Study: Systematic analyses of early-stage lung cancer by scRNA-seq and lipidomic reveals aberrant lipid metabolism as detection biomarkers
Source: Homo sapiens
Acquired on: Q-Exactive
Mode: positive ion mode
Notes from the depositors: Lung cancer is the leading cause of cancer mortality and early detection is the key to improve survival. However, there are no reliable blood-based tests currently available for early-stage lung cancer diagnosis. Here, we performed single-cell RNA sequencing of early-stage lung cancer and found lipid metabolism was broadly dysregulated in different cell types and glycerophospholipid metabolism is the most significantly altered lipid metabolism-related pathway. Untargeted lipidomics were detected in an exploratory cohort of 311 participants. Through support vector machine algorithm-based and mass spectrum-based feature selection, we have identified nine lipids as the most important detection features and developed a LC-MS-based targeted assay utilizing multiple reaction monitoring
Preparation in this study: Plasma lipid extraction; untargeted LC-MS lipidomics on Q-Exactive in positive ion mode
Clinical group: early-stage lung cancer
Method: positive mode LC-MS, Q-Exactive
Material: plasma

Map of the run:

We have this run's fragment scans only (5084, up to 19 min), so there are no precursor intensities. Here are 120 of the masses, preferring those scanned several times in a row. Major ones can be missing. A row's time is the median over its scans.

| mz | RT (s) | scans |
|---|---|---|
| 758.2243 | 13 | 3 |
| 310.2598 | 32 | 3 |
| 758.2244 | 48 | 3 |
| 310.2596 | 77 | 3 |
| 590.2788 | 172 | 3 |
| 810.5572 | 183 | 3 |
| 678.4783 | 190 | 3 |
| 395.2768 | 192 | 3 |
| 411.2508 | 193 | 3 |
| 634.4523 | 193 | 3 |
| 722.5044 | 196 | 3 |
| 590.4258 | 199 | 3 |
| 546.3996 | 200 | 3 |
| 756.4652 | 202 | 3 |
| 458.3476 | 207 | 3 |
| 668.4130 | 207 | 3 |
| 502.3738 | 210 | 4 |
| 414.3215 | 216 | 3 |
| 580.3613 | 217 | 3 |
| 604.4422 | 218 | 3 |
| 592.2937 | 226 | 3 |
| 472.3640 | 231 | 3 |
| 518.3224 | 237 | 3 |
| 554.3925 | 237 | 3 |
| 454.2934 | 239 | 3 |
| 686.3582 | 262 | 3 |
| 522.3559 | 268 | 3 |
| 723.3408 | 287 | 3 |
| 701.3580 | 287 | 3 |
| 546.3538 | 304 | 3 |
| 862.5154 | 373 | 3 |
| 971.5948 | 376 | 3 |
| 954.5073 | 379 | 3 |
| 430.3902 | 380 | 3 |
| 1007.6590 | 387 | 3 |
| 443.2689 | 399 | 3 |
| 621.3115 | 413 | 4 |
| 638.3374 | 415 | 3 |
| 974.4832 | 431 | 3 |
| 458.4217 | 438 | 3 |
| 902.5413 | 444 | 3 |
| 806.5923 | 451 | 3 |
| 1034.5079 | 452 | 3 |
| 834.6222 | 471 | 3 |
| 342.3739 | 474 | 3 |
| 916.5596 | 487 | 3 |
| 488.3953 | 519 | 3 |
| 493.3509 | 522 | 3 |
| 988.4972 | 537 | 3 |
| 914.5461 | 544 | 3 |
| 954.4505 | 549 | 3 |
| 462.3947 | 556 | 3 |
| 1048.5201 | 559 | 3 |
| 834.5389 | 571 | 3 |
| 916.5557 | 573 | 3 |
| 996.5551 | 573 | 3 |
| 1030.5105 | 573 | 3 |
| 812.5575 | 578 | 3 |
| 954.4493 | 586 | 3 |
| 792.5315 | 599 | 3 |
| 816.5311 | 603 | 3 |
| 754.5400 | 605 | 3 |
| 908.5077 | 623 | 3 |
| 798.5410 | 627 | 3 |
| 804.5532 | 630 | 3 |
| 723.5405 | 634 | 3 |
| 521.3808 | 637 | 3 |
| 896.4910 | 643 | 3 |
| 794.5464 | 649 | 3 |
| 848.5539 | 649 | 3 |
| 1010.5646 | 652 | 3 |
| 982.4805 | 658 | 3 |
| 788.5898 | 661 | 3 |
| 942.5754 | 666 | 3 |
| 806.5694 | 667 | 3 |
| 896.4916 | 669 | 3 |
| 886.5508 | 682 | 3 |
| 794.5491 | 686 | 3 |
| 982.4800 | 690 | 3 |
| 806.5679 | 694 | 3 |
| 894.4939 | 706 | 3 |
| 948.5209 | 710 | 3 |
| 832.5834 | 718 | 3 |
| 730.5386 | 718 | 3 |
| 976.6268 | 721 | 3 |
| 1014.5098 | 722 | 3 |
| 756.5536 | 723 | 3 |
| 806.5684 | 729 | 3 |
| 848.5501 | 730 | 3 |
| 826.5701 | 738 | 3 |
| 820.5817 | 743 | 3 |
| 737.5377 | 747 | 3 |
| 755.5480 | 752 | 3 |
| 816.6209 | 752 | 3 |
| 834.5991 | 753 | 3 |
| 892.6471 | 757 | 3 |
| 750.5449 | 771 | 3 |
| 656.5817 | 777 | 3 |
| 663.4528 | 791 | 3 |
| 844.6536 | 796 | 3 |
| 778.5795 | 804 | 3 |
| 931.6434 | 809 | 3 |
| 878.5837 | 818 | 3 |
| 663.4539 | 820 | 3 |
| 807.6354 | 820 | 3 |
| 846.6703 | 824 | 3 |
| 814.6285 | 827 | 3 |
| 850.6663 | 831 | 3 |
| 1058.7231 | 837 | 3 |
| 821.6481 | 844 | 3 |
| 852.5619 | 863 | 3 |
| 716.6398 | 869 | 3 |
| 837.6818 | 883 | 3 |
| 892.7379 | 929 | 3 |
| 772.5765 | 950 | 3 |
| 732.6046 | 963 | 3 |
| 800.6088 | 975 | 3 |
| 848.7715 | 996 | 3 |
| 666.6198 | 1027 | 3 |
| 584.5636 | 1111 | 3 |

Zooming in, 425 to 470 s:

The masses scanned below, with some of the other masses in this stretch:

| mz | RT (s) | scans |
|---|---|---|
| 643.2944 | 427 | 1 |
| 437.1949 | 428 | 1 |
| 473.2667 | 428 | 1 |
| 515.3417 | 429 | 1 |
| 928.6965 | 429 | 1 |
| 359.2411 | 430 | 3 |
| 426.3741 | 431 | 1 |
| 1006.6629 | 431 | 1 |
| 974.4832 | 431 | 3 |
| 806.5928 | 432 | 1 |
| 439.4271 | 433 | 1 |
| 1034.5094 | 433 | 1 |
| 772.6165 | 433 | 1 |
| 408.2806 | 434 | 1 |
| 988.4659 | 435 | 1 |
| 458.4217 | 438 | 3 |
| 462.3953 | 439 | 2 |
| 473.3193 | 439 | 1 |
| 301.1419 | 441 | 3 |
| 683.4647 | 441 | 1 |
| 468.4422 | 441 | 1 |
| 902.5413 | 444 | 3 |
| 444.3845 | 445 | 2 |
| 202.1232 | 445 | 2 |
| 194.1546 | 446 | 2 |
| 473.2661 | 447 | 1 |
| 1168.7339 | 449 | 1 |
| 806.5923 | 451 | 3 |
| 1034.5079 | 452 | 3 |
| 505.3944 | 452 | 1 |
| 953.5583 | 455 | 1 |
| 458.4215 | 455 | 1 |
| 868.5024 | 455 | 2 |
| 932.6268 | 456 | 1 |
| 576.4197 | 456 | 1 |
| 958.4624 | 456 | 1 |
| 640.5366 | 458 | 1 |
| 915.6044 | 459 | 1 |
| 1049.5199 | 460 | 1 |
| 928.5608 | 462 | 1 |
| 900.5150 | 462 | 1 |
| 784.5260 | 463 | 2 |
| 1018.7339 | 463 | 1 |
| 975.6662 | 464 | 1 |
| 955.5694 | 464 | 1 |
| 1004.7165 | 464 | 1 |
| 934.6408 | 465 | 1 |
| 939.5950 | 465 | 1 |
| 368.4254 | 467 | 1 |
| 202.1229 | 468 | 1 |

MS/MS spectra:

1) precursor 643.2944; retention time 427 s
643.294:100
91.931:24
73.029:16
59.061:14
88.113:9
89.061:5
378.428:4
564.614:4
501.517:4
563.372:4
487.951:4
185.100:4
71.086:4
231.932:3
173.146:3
Ion formula probably C33H50NaO7P2+. Another ion of the same compound would help confirm this.

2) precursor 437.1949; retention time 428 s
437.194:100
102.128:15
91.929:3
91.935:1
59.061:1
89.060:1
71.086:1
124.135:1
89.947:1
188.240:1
Small ions: 102.128 C6H16N+, 89.060 C4H9O2+, 59.061 C2H7N2+.

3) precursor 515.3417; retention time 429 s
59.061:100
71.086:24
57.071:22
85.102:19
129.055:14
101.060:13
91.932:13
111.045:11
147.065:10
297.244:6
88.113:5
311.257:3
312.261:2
Small ions: 88.113 C5H14N+, 85.102 C6H13+, 71.086 C5H11+, 59.061 C2H7N2+, 57.071 C4H9+.

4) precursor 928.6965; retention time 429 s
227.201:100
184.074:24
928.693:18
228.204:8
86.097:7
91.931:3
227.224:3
Ion C48H98NO15+, likely [M+NH4]+ of C48H94O15; structure open. A better scan would help confirm this. Confidence 0.78.
Assigned peaks: m/z 928.693 C48H98NO15+ precursor; m/z 227.201 C14H27O2+
Possible structures for C48H94O15 [M+NH4]+ (probability): CCCCCCCCCCCC(=O)OCCOCCOCCOCCOCCOCCOCCOCCOCCOCCOCCOCCOC(=O)CCCCCCCCCCC, p=0.39; CCCCCCCCCCCCCC(=O)OCCOCCOCCOCCOCCOCCOCCOCCOCCOCCOCCOCCOC(=O)CCCCCCCCC (in silico), p=0.03; other, p=0.58

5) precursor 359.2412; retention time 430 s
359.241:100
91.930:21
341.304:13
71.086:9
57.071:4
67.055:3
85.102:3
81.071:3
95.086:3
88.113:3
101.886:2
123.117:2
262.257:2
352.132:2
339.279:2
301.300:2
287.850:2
The ion is C17H36NaO6+. Another ion of the same compound would help confirm this.

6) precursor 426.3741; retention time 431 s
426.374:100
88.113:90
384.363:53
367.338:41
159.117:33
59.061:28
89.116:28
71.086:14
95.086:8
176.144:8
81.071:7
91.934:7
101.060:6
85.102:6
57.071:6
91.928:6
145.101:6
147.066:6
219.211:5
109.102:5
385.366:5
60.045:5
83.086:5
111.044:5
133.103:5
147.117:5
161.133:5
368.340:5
Candidate ion formulas, none certain: C29H48NO+ 0.80. The first would be C29H47NO as [M+H]+. If C29H48NO+: fragments: 384.363 C27H46N+, 367.338 C27H43+, 219.211 C16H27+, 176.144 C12H18N+, 161.133 C12H17+, 159.117 C12H15+, 147.117 C11H15+, 145.101 C11H13+, 133.103 C10H13+, 109.102 C8H13+, 95.086 C7H11+, 88.113 C5H14N+, 85.102 C6H13+, 83.086 C6H11+, 81.071 C6H9+, 71.086 C5H11+, 60.045 C2H6NO+, 57.071 C4H9+.

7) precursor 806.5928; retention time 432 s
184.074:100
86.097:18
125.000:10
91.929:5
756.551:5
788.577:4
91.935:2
A weak lead: PC 35:1;O2, C43H84NO10P, [M+H]+. Confidence 0.57.
Assigned peaks: m/z 125.000 C2H6O4P+; m/z 86.097 C5H12N+

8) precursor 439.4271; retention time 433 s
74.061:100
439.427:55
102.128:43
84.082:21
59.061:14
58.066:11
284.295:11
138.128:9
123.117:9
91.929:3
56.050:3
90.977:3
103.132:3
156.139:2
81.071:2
[M+H]+ of C27H54N2O2; a weak lead is CCCCCCCCCCCCCCCCCC(=O)NC1CC(C)(C)N(O)C(C)(C)C1 or something close to it. Confidence 0.57.
Assigned peaks: m/z 439.427 C27H55N2O2+ precursor; m/z 284.295 C18H38NO+; m/z 138.128 C9H16N+; m/z 123.117 C9H15+; m/z 102.128 C6H16N+; m/z 84.082 C5H10N+; m/z 74.061 C3H8NO+; m/z 59.061 C2H7N2+; m/z 58.066 C3H8N+

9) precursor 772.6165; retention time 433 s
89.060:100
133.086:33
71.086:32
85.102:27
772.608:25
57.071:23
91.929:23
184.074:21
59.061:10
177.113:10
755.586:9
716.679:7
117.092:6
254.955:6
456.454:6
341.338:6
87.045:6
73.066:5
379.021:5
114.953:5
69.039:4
[M+NH4]+ of C40H82O12; a weak lead is CCCCCCCCCCCCCCCCCCOCCOCCOCCOCCOCCOCCOCCOCCOCCOCCOCCO or something close to it. Confidence 0.55. Class: Organooxygen compounds.
Assigned peaks: m/z 755.586 C40H83O12+ (loss of NH3); m/z 177.113 C8H17O4+; m/z 133.086 C6H13O3+; m/z 117.092 C6H13O2+; m/z 89.060 C4H9O2+; m/z 87.045 C4H7O2+; m/z 85.102 C6H13+; m/z 73.066 C4H9O+; m/z 71.086 C5H11+; m/z 57.071 C4H9+

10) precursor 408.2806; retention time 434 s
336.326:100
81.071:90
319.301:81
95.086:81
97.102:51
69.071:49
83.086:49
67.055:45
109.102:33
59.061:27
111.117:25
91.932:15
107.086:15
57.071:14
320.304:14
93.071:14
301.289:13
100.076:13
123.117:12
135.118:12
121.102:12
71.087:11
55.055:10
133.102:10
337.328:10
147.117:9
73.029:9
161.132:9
Small ions: 135.118 C10H15+, 133.102 C10H13+, 123.117 C9H15+, 121.102 C9H13+, 111.117 C8H15+, 109.102 C8H13+, 107.086 C8H11+, 97.102 C7H13+, 95.086 C7H11+, 93.071 C7H9+, 83.086 C6H11+, 81.071 C6H9+, 73.029 C3H5O2+, 71.087 C5H11+, 69.071 C5H9+, 67.055 C5H7+, 59.061 C2H7N2+, 57.071 C4H9+, 55.055 C4H7+.

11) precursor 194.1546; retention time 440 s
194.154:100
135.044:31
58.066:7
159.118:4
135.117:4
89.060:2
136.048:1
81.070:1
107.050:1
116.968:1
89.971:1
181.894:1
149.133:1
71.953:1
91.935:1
Ion formula probably C12H20NO+. This spectrum alone may not be enough to confirm it.

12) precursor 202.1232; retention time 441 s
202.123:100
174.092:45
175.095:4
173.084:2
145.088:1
[M+H]+ of C13H15NO; best candidate, uncertain: 6-ethoxy-2,4-dimethylquinoline, CCOc1ccc2nc(C)cc(C)c2c1. Confidence 0.66.
Assigned peaks: m/z 202.123 C13H16NO+ precursor; m/z 174.092 C11H12NO+ (loss of C2H4)
Possible structures for C13H15NO [M+H]+ (probability): 6-ethoxy-2,4-dimethylquinoline, CCOc1ccc2nc(C)cc(C)c2c1, p=0.66; other, p=0.34

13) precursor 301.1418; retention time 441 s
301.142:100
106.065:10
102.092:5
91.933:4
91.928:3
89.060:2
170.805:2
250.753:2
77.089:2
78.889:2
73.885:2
Small ions: 106.065 C7H8N+, 89.060 C4H9O2+.

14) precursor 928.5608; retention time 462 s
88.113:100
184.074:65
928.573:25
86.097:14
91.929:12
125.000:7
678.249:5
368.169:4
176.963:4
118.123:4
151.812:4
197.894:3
Small ions: 88.113 C5H14N+, 86.097 C5H12N+.

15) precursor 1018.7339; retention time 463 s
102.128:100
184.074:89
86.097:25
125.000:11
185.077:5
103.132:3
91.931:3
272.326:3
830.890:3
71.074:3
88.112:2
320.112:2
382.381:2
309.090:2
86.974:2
Small ions: 102.128 C6H16N+, 86.097 C5H12N+.

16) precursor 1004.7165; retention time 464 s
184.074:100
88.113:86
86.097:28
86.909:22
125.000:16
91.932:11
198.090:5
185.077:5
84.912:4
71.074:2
Small ions: 88.113 C5H14N+, 86.097 C5H12N+.

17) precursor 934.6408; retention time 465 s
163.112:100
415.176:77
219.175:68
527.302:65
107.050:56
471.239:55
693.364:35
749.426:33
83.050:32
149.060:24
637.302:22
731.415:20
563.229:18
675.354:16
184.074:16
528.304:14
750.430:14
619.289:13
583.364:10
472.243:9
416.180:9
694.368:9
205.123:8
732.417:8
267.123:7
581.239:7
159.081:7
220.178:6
[M+NH4]+ of C56H84O10, probably CC(C)(C)c1cc(CCC(=O)OCC(CO)(COC(=O)CCc2cc(C(C)(C)C)c(O)c(C(C)(C)C)c2)COC(=O)CCc2cc(C(C)(C)C)c(O)c(C(C)(C)C)c2)cc(C(C)(C)C)c1O. Confidence 0.75.
Assigned peaks: m/z 749.426 C44H61O10+; m/z 693.364 C40H53O10+; m/z 637.302 C36H45O10+; m/z 583.364 C35H51O7+; m/z 581.239 C32H37O10+; m/z 527.302 C31H43O7+; m/z 471.239 C27H35O7+; m/z 415.176 C23H27O7+; m/z 267.123 C14H19O5+; m/z 219.175 C15H23O+; m/z 205.123 C13H17O2+; m/z 163.112 C11H15O+; m/z 159.081 C11H11O+; m/z 149.060 C9H9O2+; m/z 107.050 C7H7O+ hydroxybenzyl; m/z 83.050 C5H7O+
Possible structures for C56H84O10 [M+NH4]+ (probability): CC(C)(C)c1cc(CCC(=O)OCC(CO)(COC(=O)CCc2cc(C(C)(C)C)c(O)c(C(C)(C)C)c2)COC(=O)CCc2cc(C(C)(C)C)c(O)c(C(C)(C)C)c2)cc(C(C)(C)C)c1O, p=0.75; other, p=0.25

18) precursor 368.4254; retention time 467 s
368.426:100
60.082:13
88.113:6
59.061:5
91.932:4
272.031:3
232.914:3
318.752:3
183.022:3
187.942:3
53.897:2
Ion formula probably C25H54N+.

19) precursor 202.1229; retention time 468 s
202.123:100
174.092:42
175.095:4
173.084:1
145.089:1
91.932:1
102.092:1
[M+H]+ of C13H15NO; best candidate, uncertain: 6-ethoxy-2,4-dimethylquinoline, CCOc1ccc2nc(C)cc(C)c2c1. Confidence 0.66.
Assigned peaks: m/z 202.123 C13H16NO+ precursor; m/z 174.092 C11H12NO+ (loss of C2H4)
Possible structures for C13H15NO [M+H]+ (probability): 6-ethoxy-2,4-dimethylquinoline, CCOc1ccc2nc(C)cc(C)c2c1, p=0.66; other, p=0.34

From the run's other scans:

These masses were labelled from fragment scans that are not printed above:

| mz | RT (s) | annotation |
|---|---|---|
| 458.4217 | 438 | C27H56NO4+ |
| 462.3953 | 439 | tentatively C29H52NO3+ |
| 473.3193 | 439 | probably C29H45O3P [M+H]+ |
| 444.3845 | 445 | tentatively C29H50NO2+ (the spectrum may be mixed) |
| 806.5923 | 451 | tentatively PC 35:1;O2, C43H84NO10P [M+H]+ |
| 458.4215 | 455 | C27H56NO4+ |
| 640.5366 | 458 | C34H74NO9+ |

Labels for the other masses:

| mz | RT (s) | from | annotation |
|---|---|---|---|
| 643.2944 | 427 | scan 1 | tentatively C33H50NaO7P2+ |
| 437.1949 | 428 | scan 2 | no label |
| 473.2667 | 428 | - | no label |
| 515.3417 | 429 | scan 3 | no label |
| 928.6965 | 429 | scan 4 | probably C48H94O15 [M+NH4]+ |
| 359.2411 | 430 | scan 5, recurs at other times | probably C17H36NaO6+ (perhaps background, or a peak's tail) |
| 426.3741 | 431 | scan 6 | no label |
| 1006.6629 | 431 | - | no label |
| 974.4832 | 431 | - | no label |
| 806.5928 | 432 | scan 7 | tentatively PC 35:1;O2, C43H84NO10P [M+H]+ |
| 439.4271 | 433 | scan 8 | tentatively CCCCCCCCCCCCCCCCCC(=O)NC1CC(C)(C)N(O)C(C)(C)C1 or an isomer, C27H54N2O2 [M+H]+, usually a lab contaminant |
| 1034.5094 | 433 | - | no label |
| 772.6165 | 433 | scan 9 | tentatively CCCCCCCCCCCCCCCCCCOCCOCCOCCOCCOCCOCCOCCOCCOCCOCCOCCO or an isomer, C40H82O12 [M+NH4]+, usually a lab contaminant |
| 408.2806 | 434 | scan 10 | no label |
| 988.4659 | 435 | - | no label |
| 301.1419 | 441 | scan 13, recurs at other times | no label (perhaps background, or a peak's tail) |
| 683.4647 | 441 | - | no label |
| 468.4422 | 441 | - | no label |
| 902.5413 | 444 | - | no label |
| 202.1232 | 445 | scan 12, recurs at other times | tentatively 6-ethoxy-2,4-dimethylquinoline, C13H15NO [M+H]+ (perhaps background, or a peak's tail) |
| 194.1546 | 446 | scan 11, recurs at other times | tentatively C12H20NO+ (perhaps background, or a peak's tail) |
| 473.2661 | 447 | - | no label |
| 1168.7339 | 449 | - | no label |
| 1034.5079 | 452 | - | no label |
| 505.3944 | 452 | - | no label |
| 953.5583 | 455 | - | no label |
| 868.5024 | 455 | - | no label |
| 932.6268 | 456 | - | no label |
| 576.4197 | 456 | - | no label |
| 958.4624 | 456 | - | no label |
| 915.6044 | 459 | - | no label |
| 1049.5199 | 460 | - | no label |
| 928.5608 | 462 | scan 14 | no label |
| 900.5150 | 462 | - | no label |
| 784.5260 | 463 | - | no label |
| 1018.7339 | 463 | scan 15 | no label |
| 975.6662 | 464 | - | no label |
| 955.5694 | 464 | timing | probably [M+K]+ of the molecule that gives 934.6408 (C56H84O10), usually a lab contaminant |
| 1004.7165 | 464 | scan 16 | no label |
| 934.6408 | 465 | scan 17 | likely CC(C)(C)c1cc(CCC(=O)OCC(CO)(COC(=O)CCc2cc(C(C)(C)C)c(O)c(C(C)(C)C)c2)COC(=O)CCc2cc(C(C)(C)C)c(O)c(C(C)(C)C)c2)cc(C(C)(C)C)c1O, C56H84O10 [M+NH4]+, usually a lab contaminant |
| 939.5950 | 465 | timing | probably [M+Na]+ of the molecule that gives 934.6408 (C56H84O10), usually a lab contaminant |
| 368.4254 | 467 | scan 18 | tentatively C25H54N+ |
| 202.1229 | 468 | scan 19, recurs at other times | tentatively 6-ethoxy-2,4-dimethylquinoline, C13H15NO [M+H]+ (perhaps background, or a peak's tail) |

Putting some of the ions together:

- At 465 s, 3 masses probably come from one molecule, likely CC(C)(C)c1cc(CCC(=O)OCC(CO)(COC(=O)CCc2cc(C(C)(C)C)c(O)c(C(C)(C)C)c2)COC(=O)CCc2cc(C(C)(C)C)c(O)c(C(C)(C)C)c2)cc(C(C)(C)C)c1O (C56H84O10), usually a lab contaminant: 934.6408 [M+NH4]+, 939.5950 [M+Na]+ and 955.5694 [M+K]+.